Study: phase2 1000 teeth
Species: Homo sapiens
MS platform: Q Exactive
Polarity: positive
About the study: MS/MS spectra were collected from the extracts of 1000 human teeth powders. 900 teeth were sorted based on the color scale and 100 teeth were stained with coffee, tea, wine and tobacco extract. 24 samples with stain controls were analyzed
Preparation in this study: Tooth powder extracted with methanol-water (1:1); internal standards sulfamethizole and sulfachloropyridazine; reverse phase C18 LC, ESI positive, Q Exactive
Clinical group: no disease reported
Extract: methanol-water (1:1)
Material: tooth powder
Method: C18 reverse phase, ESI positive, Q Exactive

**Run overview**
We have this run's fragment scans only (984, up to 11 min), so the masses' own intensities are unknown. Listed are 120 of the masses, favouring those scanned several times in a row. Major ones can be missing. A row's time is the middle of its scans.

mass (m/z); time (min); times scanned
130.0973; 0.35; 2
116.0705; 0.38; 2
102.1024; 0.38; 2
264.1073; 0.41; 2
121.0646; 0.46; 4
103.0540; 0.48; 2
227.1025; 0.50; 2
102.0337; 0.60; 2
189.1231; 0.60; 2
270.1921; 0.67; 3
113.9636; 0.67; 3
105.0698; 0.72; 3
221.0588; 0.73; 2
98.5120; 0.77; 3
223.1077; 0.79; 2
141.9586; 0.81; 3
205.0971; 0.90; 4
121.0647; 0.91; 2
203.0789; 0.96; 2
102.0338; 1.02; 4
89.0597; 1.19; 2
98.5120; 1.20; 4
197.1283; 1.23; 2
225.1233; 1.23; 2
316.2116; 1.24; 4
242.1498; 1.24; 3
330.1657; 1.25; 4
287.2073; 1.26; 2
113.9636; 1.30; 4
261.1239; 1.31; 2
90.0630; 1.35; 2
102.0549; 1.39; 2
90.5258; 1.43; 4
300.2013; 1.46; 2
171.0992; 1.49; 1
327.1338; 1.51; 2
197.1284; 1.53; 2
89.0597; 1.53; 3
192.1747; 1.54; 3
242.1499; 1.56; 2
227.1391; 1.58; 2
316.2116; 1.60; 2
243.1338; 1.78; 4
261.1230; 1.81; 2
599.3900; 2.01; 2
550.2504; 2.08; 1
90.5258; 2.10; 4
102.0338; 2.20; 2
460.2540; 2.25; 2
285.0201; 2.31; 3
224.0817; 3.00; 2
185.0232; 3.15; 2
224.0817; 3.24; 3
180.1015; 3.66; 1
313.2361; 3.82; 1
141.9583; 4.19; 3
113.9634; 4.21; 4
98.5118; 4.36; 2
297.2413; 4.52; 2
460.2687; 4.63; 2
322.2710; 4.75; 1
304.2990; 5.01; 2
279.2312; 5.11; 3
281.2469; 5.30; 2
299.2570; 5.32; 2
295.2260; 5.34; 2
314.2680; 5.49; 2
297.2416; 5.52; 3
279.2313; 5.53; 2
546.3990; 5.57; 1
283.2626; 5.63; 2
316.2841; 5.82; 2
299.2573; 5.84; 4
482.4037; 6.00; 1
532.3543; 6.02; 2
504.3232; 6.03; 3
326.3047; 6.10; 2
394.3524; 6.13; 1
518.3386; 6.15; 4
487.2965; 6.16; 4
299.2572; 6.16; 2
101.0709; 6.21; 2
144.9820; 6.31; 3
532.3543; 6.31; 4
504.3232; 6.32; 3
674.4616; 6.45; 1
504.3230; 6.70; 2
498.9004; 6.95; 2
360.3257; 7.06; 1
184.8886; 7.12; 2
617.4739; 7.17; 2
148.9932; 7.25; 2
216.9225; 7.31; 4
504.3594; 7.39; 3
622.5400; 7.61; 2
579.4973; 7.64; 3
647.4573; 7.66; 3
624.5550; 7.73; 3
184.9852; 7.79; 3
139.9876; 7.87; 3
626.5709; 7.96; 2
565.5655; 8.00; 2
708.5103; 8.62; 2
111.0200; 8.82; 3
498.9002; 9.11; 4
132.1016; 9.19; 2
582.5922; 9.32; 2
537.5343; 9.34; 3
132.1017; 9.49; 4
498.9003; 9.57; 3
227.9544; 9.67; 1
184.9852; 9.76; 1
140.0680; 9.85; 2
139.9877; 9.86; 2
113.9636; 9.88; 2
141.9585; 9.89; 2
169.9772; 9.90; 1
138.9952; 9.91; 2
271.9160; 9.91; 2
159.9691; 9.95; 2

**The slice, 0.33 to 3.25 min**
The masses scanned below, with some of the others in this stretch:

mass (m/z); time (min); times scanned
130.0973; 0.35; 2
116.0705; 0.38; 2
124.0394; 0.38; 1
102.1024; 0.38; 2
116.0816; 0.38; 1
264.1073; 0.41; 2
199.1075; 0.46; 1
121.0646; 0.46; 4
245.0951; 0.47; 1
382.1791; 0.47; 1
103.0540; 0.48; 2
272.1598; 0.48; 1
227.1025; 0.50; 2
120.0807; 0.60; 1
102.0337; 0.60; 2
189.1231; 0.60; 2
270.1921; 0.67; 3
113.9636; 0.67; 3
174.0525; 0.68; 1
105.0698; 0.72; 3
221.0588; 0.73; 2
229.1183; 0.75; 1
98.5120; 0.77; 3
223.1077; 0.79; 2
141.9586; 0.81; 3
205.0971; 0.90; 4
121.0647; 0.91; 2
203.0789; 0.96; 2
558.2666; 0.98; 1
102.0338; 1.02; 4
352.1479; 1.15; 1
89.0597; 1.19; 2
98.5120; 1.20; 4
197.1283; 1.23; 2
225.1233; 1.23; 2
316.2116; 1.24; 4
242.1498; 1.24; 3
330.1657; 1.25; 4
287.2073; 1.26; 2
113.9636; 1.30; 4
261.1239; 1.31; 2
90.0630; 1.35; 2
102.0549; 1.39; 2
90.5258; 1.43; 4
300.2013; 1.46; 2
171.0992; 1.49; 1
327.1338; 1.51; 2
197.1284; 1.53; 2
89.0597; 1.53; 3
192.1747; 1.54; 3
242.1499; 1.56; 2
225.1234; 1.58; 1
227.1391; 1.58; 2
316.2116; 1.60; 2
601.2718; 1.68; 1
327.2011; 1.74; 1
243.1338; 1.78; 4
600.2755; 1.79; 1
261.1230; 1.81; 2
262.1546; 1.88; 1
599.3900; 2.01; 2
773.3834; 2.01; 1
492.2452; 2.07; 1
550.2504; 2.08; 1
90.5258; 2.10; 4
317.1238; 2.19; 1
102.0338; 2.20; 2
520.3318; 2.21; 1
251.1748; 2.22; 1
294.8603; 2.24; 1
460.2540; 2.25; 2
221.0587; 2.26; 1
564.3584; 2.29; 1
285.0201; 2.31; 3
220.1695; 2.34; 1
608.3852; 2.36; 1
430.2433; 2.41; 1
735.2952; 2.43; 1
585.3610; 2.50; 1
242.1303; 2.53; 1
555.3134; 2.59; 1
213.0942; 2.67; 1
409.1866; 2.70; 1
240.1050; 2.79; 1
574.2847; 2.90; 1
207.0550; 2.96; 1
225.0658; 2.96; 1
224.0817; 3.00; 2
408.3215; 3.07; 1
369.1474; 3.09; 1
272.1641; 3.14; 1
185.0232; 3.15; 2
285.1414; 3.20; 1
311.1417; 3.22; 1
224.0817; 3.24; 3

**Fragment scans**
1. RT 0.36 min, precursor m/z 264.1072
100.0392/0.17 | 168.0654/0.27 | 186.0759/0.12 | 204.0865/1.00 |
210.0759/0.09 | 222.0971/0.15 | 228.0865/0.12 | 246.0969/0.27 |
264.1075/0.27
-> The ion is C10H18NO7+.
Assigned peaks:
  100.0392 = C4H6NO2+
  168.0654 = C8H10NO3+
  186.0759 = C8H12NO4+
  204.0865 = C8H14NO5+
  210.0759 = C10H12NO4+
  222.0971 = C8H16NO6+
  228.0865 = C10H14NO5+
  246.0969 = C10H16NO6+
  264.1075 = C10H18NO7+ precursor

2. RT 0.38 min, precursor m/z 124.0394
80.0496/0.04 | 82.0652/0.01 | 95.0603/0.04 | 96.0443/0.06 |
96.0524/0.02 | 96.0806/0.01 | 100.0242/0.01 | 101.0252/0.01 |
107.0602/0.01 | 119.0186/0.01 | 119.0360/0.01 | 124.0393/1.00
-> Tentatively nicotinic acid, O=C(O)c1cccnc1 (C6H5NO2, [M+H]+).

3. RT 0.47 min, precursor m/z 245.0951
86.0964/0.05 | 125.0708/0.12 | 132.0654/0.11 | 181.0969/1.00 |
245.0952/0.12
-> The ion is C10H17N2O3S+. Class: Carboxylic acids and derivatives.
Assigned peaks:
  86.0964 = C5H12N+
  125.0708 = C6H9N2O+
  132.0654 = C5H10NO3+
  181.0969 = C9H13N2O2+
  245.0952 = C10H17N2O3S+ precursor

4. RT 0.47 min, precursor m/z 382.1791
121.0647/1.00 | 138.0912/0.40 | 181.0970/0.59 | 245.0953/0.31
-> C18H28N3O4S+; most likely C18H27N3O4S as [M+H]+. No structure assigned.
Assigned peaks:
  121.0647 = C8H9O+
  138.0912 = C8H12NO+
  181.0970 = C9H13N2O2+
  245.0953 = C10H17N2O3S+

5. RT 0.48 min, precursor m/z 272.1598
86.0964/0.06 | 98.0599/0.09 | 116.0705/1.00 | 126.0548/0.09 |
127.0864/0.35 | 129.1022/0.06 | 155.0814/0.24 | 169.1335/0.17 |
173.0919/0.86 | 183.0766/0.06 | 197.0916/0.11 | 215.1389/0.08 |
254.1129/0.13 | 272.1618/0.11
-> C12H22N3O4+; most likely C12H21N3O4 as [M+H]+. No structure assigned.
Assigned peaks:
  86.0964 = C5H12N+
  98.0599 = C5H8NO+
  116.0705 = C5H10NO2+
  126.0548 = C6H8NO2+
  127.0864 = C6H11N2O+
  129.1022 = C6H13N2O+
  155.0814 = C7H11N2O2+
  169.1335 = C9H17N2O+
  173.0919 = C7H13N2O3+
  183.0766 = C8H11N2O3+
  197.0916 = C9H13N2O3+
  215.1389 = C10H19N2O3+
  272.1618 = C12H22N3O4+ precursor
Candidates for C12H21N3O4 [M+H]+, with the chance of each:
  Val-Gly-Pro, CC(C)C(N)C(=O)NCC(=O)N1CCCC1C(=O)O, p=0.26
  not listed, p=0.74

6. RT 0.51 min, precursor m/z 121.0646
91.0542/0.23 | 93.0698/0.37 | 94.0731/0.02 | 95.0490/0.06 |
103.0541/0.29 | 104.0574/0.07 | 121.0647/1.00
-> The ion is C8H9O+.
Assigned peaks:
  91.0542 = C7H7+
  93.0698 = C7H9+
  95.0490 = C6H7O+
  103.0541 = C8H7+
  121.0647 = C8H9O+ precursor

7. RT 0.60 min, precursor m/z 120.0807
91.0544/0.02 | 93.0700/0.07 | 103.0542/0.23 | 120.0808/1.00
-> The ion is C8H10N+.
Assigned peaks:
  91.0544 = C7H7+
  93.0700 = C7H9+
  103.0542 = C8H7+
  120.0808 = C8H10N+ precursor

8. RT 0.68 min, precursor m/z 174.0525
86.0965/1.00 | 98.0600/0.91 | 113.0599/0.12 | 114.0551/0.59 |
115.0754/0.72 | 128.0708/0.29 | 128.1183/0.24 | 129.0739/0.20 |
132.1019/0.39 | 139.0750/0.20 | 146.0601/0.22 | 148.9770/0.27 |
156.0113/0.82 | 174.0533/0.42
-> Low-mass fragments fit 113.0599 C6H9O2+, 98.0600 C5H8NO+.

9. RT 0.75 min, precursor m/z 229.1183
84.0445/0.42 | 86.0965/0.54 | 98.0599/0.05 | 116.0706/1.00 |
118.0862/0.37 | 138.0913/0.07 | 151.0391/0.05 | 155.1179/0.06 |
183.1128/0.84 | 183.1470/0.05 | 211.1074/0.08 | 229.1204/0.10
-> [M+H]+ of C10H16N2O4. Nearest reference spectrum Pyroglutamylvaline, C(NC(=O)C1CCC(=O)N1)(C(=O)O)C(C)C; the fit is partial, so an isomer is as likely. Compound class: Carboxylic acids and derivatives.
Assigned peaks:
  84.0445 = C4H6NO+
  86.0965 = C5H12N+
  116.0706 = C5H10NO2+
  118.0862 = C5H12NO2+
  138.0913 = C8H12NO+
  155.1179 = C8H15N2O+
  183.1128 = C9H15N2O2+
  211.1074 = C10H15N2O3+
  229.1204 = C10H17N2O4+ precursor

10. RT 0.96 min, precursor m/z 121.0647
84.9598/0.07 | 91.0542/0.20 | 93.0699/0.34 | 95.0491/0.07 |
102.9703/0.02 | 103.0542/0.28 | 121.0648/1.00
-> The ion is C8H9O+.
Assigned peaks:
  91.0542 = C7H7+
  93.0699 = C7H9+
  95.0491 = C6H7O+
  103.0542 = C8H7+
  121.0648 = C8H9O+ precursor

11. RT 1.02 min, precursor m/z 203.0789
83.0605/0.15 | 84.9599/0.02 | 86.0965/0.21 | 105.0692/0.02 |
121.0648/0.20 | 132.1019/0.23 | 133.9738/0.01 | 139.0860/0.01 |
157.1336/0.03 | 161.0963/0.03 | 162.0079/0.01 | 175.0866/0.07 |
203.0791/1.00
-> The ion is C9H12N2NaO2+. This ion alone may not settle the call.

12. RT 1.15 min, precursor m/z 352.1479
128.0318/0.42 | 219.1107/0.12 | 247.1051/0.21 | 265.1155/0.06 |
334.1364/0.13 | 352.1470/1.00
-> C14H23N3NaO6+; most likely C14H23N3O6 as [M+Na]+. No structure assigned.
Assigned peaks:
  128.0318 = C3H7NNaO3+
  219.1107 = C10H16N2NaO2+
  247.1051 = C11H16N2NaO3+
  265.1155 = C11H18N2NaO4+
  334.1364 = C14H21N3NaO5+
  352.1470 = C14H23N3NaO6+ precursor

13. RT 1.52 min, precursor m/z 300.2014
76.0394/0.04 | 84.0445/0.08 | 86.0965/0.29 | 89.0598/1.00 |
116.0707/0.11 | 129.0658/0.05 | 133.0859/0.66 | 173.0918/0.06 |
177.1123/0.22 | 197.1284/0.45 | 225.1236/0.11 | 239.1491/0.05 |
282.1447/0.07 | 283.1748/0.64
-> The ion is C12H30NO7+.
Assigned peaks:
  89.0598 = C4H9O2+
  133.0859 = C6H13O3+
  239.1491 = C10H23O6+
  283.1748 = C12H27O7+

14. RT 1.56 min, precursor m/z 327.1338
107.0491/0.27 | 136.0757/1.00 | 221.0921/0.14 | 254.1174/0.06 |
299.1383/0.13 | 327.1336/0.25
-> [M+H]+ of C18H18N2O4; probably O=C1NC(Cc2ccc(O)cc2)C(=O)NC1Cc1ccc(O)cc1 or a near isomer. Class: Carboxylic acids and derivatives.
Assigned peaks:
  107.0491 = C7H7O+
  136.0757 = C8H10NO+
  221.0921 = C11H13N2O3+
  254.1174 = C16H16NO2+
  299.1383 = C17H19N2O3+
  327.1336 = C18H19N2O4+ precursor

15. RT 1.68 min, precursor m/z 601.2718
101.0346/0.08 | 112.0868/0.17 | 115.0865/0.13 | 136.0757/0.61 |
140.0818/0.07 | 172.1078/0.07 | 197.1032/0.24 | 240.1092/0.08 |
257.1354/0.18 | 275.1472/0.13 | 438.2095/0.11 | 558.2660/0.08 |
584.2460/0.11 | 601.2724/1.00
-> C27H37N8O8+; most likely C27H36N8O8 as [M+H]+. No structure assigned. Class: Polypeptides.
Assigned peaks:
  101.0346 = C3H5N2O2+
  112.0868 = C5H10N3+
  115.0865 = C5H11N2O+
  136.0757 = C8H10NO+
  140.0818 = C6H10N3O+
  172.1078 = C7H14N3O2+
  197.1032 = C8H13N4O2+
  240.1092 = C9H14N5O3+
  257.1354 = C9H17N6O3+
  438.2095 = C18H28N7O6+
  558.2660 = C26H36N7O7+
  584.2460 = C27H34N7O8+
  601.2724 = C27H37N8O8+ precursor
Candidates for C27H36N8O8 [M+H]+, with the chance of each:
  N=C(N)NCCCC(NC(=O)CNC(N)=O)C(=O)NC(Cc1ccc(O)cc1)C(=O)NC(Cc1ccc(O)cc1)C(=O)O (in silico), p=0.17
  not listed, p=0.83

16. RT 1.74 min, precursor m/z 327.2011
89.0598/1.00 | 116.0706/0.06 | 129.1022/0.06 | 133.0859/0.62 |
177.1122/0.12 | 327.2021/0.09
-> Best structure, with high confidence: heptaethylene glycol, OCCOCCOCCOCCOCCOCCOCCO (C14H30O8, [M+H]+). Class: Organooxygen compounds.
Assigned peaks:
  89.0598 = C4H9O2+ (*CCOCCO)
  133.0859 = C6H13O3+ (*CCOCCOCCO)
  177.1122 = C8H17O4+ (*CCOCCOCCOCCO)
  327.2021 = C14H31O8+ precursor
Candidates for C14H30O8 [M+H]+, with the chance of each:
  heptaethylene glycol, OCCOCCOCCOCCOCCOCCOCCO, p=0.93
  not listed, p=0.07

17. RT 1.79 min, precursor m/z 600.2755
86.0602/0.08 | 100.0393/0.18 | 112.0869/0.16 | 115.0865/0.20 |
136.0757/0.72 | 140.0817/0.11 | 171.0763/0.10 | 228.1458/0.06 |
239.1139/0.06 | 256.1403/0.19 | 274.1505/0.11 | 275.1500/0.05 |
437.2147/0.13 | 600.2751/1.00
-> C28H38N7O8+; most likely C28H37N7O8 as [M+H]+. No structure assigned.
Assigned peaks:
  86.0602 = C4H8NO+
  100.0393 = C4H6NO2+
  112.0869 = C5H10N3+
  115.0865 = C5H11N2O+
  136.0757 = C8H10NO+
  140.0817 = C6H10N3O+
  171.0763 = C7H11N2O3+
  228.1458 = C9H18N5O2+
  239.1139 = C10H15N4O3+
  256.1403 = C10H18N5O3+
  274.1505 = C10H20N5O4+
  275.1500 = C14H19N4O2+
  437.2147 = C19H29N6O6+
  600.2751 = C28H38N7O8+ precursor
Candidates for C28H37N7O8 [M+H]+, with the chance of each:
  CC(=O)NCC(=O)NC(CCCNC(=N)N)C(=O)NC(Cc1ccc(O)cc1)C(=O)NC(Cc1ccc(O)cc1)C(=O)O (in silico), p=0.17
  not listed, p=0.83

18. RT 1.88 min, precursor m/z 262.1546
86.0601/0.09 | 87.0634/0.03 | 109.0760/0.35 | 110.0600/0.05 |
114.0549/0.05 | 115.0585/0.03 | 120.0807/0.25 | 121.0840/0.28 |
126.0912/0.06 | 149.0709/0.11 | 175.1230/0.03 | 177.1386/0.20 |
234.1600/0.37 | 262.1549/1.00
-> C14H20N3O2+; most likely C14H19N3O2 as [M+H]+. No structure assigned.
Assigned peaks:
  86.0601 = C4H8NO+
  109.0760 = C6H9N2+
  110.0600 = C6H8NO+
  114.0549 = C5H8NO2+
  120.0807 = C8H10N+
  126.0912 = C7H12NO+
  149.0709 = C8H9N2O+
  175.1230 = C11H15N2+
  177.1386 = C11H17N2+
  234.1600 = C13H20N3O+
  262.1549 = C14H20N3O2+ precursor
Candidates for C14H19N3O2 [M+H]+, with the chance of each:
  CC(C)CC1C(=O)NCC(=O)N1Cc1ccccn1, p=0.06
  6,6-diethyl-1-(pyridin-2-ylmethyl)piperazine-2,5-dione, CCC1(CC)C(=O)NCC(=O)N1Cc1ccccn1, p=0.04
  6-butan-2-yl-1-(pyridin-2-ylmethyl)piperazine-2,5-dione, CCC(C)C1C(=O)NCC(=O)N1Cc1ccccn1, p=0.03
  not listed, p=0.87

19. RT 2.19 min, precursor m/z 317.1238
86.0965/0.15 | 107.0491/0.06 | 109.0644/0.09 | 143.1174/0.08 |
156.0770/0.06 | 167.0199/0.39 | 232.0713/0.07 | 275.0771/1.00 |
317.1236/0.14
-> C15H17N4O4+; most likely C15H16N4O4 as [M+H]+. No structure assigned.
Assigned peaks:
  86.0965 = C5H12N+
  107.0491 = C7H7O+
  109.0644 = C7H9O+
  156.0770 = C6H10N3O2+
  167.0199 = C5H3N4O3+
  232.0713 = C11H10N3O3+
  275.0771 = C12H11N4O4+
  317.1236 = C15H17N4O4+ precursor

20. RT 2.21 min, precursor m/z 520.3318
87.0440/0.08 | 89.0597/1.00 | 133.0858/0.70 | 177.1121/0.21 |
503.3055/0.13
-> Neutral formula C22H46O12 ([M+NH4]+); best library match undecaethylene glycol, SMILES OCCOCCOCCOCCOCCOCCOCCOCCOCCOCCOCCO. Belongs to Organic oxygen compounds > Organooxygen compounds.
Assigned peaks:
  87.0440 = C4H7O2+
  89.0597 = C4H9O2+ (*CCOCCO)
  133.0858 = C6H13O3+ (*CCOCCOCCO)
  177.1121 = C8H17O4+ (*CCOCCOCCOCCO)
  503.3055 = C22H47O12+

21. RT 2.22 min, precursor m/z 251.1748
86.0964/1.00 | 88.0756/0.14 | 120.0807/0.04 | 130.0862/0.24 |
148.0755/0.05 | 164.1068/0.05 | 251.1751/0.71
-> Putatively Lidocaine-N-Oxide (C14H22N2O2, [M+H]+): CC[N+]([O-])(CC)CC(=O)Nc1c(C)cccc1C. Belongs to Organic acids and derivatives > Carboxylic acids and derivatives.
Assigned peaks:
  86.0964 = C5H12N+
  88.0756 = C4H10NO+ (*[N+]([O-])(CC)CC)
  120.0807 = C8H10N+ (*Nc1c(C)cccc1C)
  130.0862 = C6H12NO2+ (*C(=O)C[N+]([O-])(CC)CC)
  148.0755 = C9H10NO+ (*C(=O)Nc1c(C)cccc1C)
  164.1068 = C10H14NO+ (*CC(=O)Nc1c(C)cccc1C)
  251.1751 = C14H23N2O2+ precursor

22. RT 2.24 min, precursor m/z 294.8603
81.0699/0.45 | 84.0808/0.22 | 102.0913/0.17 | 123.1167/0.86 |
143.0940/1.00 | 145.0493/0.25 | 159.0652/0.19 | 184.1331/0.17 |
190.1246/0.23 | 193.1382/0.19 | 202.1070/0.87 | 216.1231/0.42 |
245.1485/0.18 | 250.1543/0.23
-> Low-mass fragments fit 84.0808 C5H10N+, 81.0699 C6H9+. Often a marker: 84.0808 (lysine or pipecolate immonium); isomers are possible.

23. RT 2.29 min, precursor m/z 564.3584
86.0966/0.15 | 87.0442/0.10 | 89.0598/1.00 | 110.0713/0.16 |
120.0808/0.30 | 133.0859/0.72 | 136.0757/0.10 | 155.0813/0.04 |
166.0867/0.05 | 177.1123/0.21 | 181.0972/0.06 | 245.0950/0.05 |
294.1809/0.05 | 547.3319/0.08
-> The ion is C24H54NO13+. Class: Organooxygen compounds.
Assigned peaks:
  87.0442 = C4H7O2+
  89.0598 = C4H9O2+
  133.0859 = C6H13O3+
  166.0867 = C9H12NO2+
  177.1123 = C8H17O4+
  245.0950 = C18H13O+
  547.3319 = C24H51O13+

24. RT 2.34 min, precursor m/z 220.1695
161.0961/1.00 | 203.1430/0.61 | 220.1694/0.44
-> The ion is C14H22NO+.
Assigned peaks:
  161.0961 = C11H13O+
  203.1430 = C14H19O+
  220.1694 = C14H22NO+ precursor

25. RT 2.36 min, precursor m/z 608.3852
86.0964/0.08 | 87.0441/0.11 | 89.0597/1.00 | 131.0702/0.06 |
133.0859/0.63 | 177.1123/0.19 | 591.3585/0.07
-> The ion is C26H58NO14+. Class: Organooxygen compounds.
Assigned peaks:
  87.0441 = C4H7O2+
  89.0597 = C4H9O2+
  131.0702 = C6H11O3+
  133.0859 = C6H13O3+
  177.1123 = C8H17O4+
  591.3585 = C26H55O14+

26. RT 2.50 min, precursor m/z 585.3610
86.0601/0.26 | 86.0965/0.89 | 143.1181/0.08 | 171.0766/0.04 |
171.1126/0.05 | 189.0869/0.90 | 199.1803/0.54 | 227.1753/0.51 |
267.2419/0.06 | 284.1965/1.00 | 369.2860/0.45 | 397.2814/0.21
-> Ion formula probably C27H49N6O8+.
Assigned peaks:
  86.0601 = C4H8NO+
  86.0965 = C5H12N+
  143.1181 = C7H15N2O+
  171.0766 = C7H11N2O3+
  171.1126 = C8H15N2O2+
  189.0869 = C7H13N2O4+
  199.1803 = C11H23N2O+
  227.1753 = C12H23N2O2+
  284.1965 = C14H26N3O3+
  369.2860 = C19H37N4O3+
  397.2814 = C20H37N4O4+

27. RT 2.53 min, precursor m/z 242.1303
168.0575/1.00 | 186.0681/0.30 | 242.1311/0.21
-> Best structure, with high confidence: threo-Dihydrobupropion, CC(NC(C)(C)C)C(O)c1cccc(Cl)c1 (C13H20ClNO, [M+H]+). Class: Benzene and substituted derivatives.
Assigned peaks:
  168.0575 = C9H11ClN+
  186.0681 = C9H13ClNO+ (*NC(C)C(O)c1cccc(Cl)c1)
  242.1311 = C13H21ClNO+ precursor
Candidates for C13H20ClNO [M+H]+, with the chance of each:
  threo-Dihydrobupropion, CC(NC(C)(C)C)C(O)c1cccc(Cl)c1, p=0.93
  not listed, p=0.07

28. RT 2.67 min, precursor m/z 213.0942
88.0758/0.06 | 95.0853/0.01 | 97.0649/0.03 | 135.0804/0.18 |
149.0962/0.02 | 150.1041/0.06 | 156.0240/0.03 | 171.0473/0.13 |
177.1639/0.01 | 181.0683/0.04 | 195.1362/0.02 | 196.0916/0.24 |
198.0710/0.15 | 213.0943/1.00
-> C11H17O2S+; most likely C11H16O2S as [M+H]+. No structure assigned.
Assigned peaks:
  95.0853 = C7H11+
  97.0649 = C6H9O+
  135.0804 = C9H11O+
  149.0962 = C10H13O+
  150.1041 = C10H14O+•
  156.0240 = C7H8O2S+•
  171.0473 = C8H11O2S+
  181.0683 = C10H13OS+
  196.0916 = C11H16OS+•
  198.0710 = C10H14O2S+•
  213.0943 = C11H17O2S+ precursor

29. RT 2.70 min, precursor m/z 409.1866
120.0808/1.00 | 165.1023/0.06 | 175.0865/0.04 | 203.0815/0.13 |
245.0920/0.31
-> C22H25N4O4+; most likely C22H24N4O4 as [M+H]+. No structure assigned. Class: Carboxylic acids and derivatives.
Assigned peaks:
  120.0808 = C8H10N+
  165.1023 = C9H13N2O+
  175.0865 = C10H11N2O+
  203.0815 = C11H11N2O2+
  245.0920 = C13H13N2O3+
Candidates for C22H24N4O4 [M+H]+, with the chance of each:
  NC(=O)C(Cc1ccccc1)NC(=O)CC1NC(=O)C(Cc2ccccc2)NC1=O, p=0.50
  not listed, p=0.50

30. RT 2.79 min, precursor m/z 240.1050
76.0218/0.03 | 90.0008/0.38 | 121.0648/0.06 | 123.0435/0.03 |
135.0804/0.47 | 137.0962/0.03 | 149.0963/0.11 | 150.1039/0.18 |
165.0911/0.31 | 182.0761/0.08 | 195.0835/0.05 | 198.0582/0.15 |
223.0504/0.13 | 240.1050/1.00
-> Ion formula probably C12H18NO2S+.
Assigned peaks:
  76.0218 = C2H6NS+
  90.0008 = C2H4NOS+
  121.0648 = C8H9O+
  123.0435 = C7H7O2+
  135.0804 = C9H11O+
  137.0962 = C9H13O+
  149.0963 = C10H13O+
  150.1039 = C10H14O+•
  165.0911 = C10H13O2+
  182.0761 = C10H14OS+•
  195.0835 = C11H15OS+
  198.0582 = C9H12NO2S+
  240.1050 = C12H18NO2S+ precursor

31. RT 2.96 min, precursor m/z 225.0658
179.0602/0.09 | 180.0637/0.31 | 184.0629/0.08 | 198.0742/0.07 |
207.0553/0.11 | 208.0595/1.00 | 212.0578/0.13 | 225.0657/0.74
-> [M+H]+ of C13H8N2O2, probably phenazine-1-carboxylic acid, O=C(O)c1cccc2nc3ccccc3nc12.

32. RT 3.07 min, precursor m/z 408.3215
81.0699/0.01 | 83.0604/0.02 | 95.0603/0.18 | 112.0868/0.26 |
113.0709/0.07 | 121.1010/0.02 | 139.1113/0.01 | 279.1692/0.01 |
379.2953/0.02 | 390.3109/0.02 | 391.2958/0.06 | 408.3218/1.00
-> C23H42N3O3+; most likely C23H41N3O3 as [M+H]+. No structure assigned. Class: Fatty Acyls.
Assigned peaks:
  81.0699 = C6H9+
  83.0604 = C4H7N2+
  95.0603 = C5H7N2+
  112.0868 = C5H10N3+
  113.0709 = C5H9N2O+
  121.1010 = C9H13+
  139.1113 = C9H15O+
  279.1692 = C15H23N2O3+
  379.2953 = C22H39N2O3+
  390.3109 = C23H40N3O2+
  391.2958 = C23H39N2O3+
  408.3218 = C23H42N3O3+ precursor
Candidates for C23H41N3O3 [M+H]+, with the chance of each:
  O=C(O)CCCCCCCCCCCCCCCCC(=O)NCCc1cnc[nH]1 (in silico), p=0.11
  CCCCCCCCCCCCCCCCC(=O)NC(Cc1ncc[nH]1)C(=O)O, p=0.09
  2-(heptadecanoylamino)-3-(1H-imidazol-5-yl)propanoic acid, CCCCCCCCCCCCCCCCC(=O)NC(Cc1cnc[nH]1)C(=O)O (in silico), p=0.03
  not listed, p=0.77

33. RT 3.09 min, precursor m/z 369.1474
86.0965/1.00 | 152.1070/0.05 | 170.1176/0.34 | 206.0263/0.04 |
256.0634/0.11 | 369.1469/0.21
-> Formula candidates: C17H25N2O5S+, score 0.76. If right, neutral C17H24N2O5S, [M+H]+. Assuming C17H25N2O5S+: fragments: 256.0634 C11H14NO4S+, 206.0263 C10H8NO2S+, 170.1176 C9H16NO2+, 152.1070 C9H14NO+, 86.0965 C5H12N+.

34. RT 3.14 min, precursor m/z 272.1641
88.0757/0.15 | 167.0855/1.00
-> Best structure, with high confidence: Diphenhydramine-N-oxide, C[N+](C)([O-])CCOC(c1ccccc1)c1ccccc1 (C17H21NO2, [M+H]+). Class: Benzene and substituted derivatives.
Assigned peaks:
  88.0757 = C4H10NO+ (*CC[N+](C)(C)[O-])
  167.0855 = C13H11+ (*C(c1ccccc1)c1ccccc1)
Candidates for C17H21NO2 [M+H]+, with the chance of each:
  Diphenhydramine-N-oxide, C[N+](C)([O-])CCOC(c1ccccc1)c1ccccc1, p=0.93
  not listed, p=0.07

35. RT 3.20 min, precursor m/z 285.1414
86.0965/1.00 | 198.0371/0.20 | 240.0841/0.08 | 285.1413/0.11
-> Best structure, with high confidence: Promethazine, CC(CN1c2ccccc2Sc2ccccc21)N(C)C (C17H20N2S, [M+H]+). Class: Benzothiazines.
Assigned peaks:
  86.0965 = C5H12N+ (*CC(C)N(C)C)
  198.0371 = C12H8NS+ (*N1c2ccccc2Sc2ccccc21)
  240.0841 = C15H14NS+
  285.1413 = C17H21N2S+ precursor
Candidates for C17H20N2S [M+H]+, with the chance of each:
  Promethazine, CC(CN1c2ccccc2Sc2ccccc21)N(C)C, p=0.93
  Isopromethazine, CC(CN(C)C)N1c2ccccc2Sc2ccccc21, p=0.03
  not listed, p=0.04

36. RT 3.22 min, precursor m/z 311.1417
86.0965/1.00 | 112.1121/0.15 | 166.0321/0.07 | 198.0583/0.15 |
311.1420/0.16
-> Formula C15H22N2O3S ([M+H]+), rings plus double bonds: 6. No structure assigned.
Assigned peaks:
  86.0965 = C5H12N+
  112.1121 = C7H14N+
  166.0321 = C8H8NOS+
  198.0583 = C9H12NO2S+
  311.1420 = C15H23N2O3S+ precursor

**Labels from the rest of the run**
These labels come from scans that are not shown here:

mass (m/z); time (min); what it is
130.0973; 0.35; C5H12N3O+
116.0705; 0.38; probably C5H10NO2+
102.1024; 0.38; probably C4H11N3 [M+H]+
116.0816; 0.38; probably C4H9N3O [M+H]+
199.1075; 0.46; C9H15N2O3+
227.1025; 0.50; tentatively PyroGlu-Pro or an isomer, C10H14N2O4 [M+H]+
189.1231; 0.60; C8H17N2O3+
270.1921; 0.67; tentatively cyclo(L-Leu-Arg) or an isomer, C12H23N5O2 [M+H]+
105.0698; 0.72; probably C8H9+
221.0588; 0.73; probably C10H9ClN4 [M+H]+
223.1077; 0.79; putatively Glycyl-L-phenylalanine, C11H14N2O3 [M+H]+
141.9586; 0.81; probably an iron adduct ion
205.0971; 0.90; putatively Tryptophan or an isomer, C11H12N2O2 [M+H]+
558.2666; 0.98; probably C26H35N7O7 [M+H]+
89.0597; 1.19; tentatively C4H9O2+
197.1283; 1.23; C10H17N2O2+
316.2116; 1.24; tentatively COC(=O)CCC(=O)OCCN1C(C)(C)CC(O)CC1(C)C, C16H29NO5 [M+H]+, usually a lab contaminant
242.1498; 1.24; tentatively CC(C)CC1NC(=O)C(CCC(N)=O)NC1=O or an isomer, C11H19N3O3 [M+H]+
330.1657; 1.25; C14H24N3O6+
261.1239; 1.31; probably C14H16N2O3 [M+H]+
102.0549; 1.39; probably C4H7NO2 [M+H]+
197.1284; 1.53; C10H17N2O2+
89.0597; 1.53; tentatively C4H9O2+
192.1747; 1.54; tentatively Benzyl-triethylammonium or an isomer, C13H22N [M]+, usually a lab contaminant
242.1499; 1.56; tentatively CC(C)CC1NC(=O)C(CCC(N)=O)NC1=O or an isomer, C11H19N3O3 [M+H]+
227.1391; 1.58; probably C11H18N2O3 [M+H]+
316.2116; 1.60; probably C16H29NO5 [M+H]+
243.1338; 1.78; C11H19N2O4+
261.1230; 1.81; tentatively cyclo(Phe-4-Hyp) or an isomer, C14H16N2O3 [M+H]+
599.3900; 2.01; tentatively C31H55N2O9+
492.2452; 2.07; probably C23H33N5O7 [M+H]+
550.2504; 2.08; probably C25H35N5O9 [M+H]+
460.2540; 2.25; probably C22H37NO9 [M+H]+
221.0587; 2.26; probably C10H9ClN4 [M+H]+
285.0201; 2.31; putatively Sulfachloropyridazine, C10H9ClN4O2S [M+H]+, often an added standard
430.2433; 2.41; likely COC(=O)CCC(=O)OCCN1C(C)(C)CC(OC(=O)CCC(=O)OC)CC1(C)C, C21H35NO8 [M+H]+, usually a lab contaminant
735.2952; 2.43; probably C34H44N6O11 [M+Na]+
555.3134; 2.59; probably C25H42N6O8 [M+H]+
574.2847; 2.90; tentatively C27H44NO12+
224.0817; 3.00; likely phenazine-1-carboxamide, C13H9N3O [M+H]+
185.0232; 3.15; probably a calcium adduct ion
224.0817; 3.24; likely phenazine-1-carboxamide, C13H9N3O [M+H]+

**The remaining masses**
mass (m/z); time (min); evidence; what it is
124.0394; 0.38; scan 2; tentatively nicotinic acid, C6H5NO2 [M+H]+
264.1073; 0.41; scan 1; C10H18NO7+
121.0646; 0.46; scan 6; C8H9O+
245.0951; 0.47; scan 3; C10H17N2O3S+
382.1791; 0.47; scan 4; probably C18H27N3O4S [M+H]+
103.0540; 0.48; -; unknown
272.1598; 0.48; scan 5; probably C12H21N3O4 [M+H]+
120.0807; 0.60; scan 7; C8H10N+
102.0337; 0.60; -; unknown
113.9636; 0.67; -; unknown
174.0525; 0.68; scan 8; unknown
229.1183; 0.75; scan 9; tentatively Pyroglutamylvaline or an isomer, C10H16N2O4 [M+H]+
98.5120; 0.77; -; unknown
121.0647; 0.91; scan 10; C8H9O+
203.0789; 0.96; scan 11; probably C9H12N2NaO2+
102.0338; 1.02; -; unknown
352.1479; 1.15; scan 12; probably C14H23N3O6 [M+Na]+
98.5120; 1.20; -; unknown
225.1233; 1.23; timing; probably [M+H-NH3]+ of the molecule that gives 242.1498 (tentatively CC(C)CC1NC(=O)C(CCC(N)=O)NC1=O or an isomer)
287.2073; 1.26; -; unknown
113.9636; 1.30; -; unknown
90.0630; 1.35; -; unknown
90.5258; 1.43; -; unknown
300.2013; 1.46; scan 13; C12H30NO7+
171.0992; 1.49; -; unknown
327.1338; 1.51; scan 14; likely O=C1NC(Cc2ccc(O)cc2)C(=O)NC1Cc1ccc(O)cc1 or an isomer, C18H18N2O4 [M+H]+
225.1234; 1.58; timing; probably [M+H-NH3]+ of the molecule that gives 242.1499 (tentatively CC(C)CC1NC(=O)C(CCC(N)=O)NC1=O or an isomer)
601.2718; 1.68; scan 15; probably C27H36N8O8 [M+H]+
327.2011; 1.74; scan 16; heptaethylene glycol, C14H30O8 [M+H]+, usually a lab contaminant
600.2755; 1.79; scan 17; probably C28H37N7O8 [M+H]+
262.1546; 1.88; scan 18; probably C14H19N3O2 [M+H]+
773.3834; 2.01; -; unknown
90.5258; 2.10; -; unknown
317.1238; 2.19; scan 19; probably C15H16N4O4 [M+H]+
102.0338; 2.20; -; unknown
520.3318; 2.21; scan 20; putatively undecaethylene glycol, C22H46O12 [M+NH4]+, usually a lab contaminant
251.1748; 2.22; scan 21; putatively Lidocaine-N-Oxide, C14H22N2O2 [M+H]+
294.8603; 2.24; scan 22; unknown
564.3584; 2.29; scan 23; C24H54NO13+
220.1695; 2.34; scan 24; C14H22NO+
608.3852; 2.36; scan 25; C26H58NO14+
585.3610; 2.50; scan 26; tentatively C27H49N6O8+
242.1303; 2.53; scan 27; threo-Dihydrobupropion, C13H20ClNO [M+H]+
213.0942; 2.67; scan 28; probably C11H16O2S [M+H]+
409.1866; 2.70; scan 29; probably C22H24N4O4 [M+H]+
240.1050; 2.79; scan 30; tentatively C12H18NO2S+
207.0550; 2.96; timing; probably [M+H-H2O]+ of the molecule that gives 225.0658 (likely phenazine-1-carboxylic acid)
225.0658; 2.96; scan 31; likely phenazine-1-carboxylic acid, C13H8N2O2 [M+H]+
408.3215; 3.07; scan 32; probably C23H41N3O3 [M+H]+
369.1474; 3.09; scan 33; unknown
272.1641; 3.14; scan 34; Diphenhydramine-N-oxide, C17H21NO2 [M+H]+
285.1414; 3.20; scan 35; Promethazine, C17H20N2S [M+H]+
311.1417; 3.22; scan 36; probably C15H22N2O3S [M+H]+

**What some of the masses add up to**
- At 1.24 min, 2 masses probably come from one molecule, tentatively CC(C)CC1NC(=O)C(CCC(N)=O)NC1=O or an isomer (C11H19N3O3): 242.1498 [M+H]+ and 225.1233 [M+H-NH3]+.
- At 1.56 min, 2 masses probably come from one molecule, tentatively CC(C)CC1NC(=O)C(CCC(N)=O)NC1=O or an isomer (C11H19N3O3): 242.1499 [M+H]+ and 225.1234 [M+H-NH3]+.
- At 2.96 min, 2 masses probably come from one molecule, likely phenazine-1-carboxylic acid (C13H8N2O2): 225.0658 [M+H]+ and 207.0550 [M+H-H2O]+.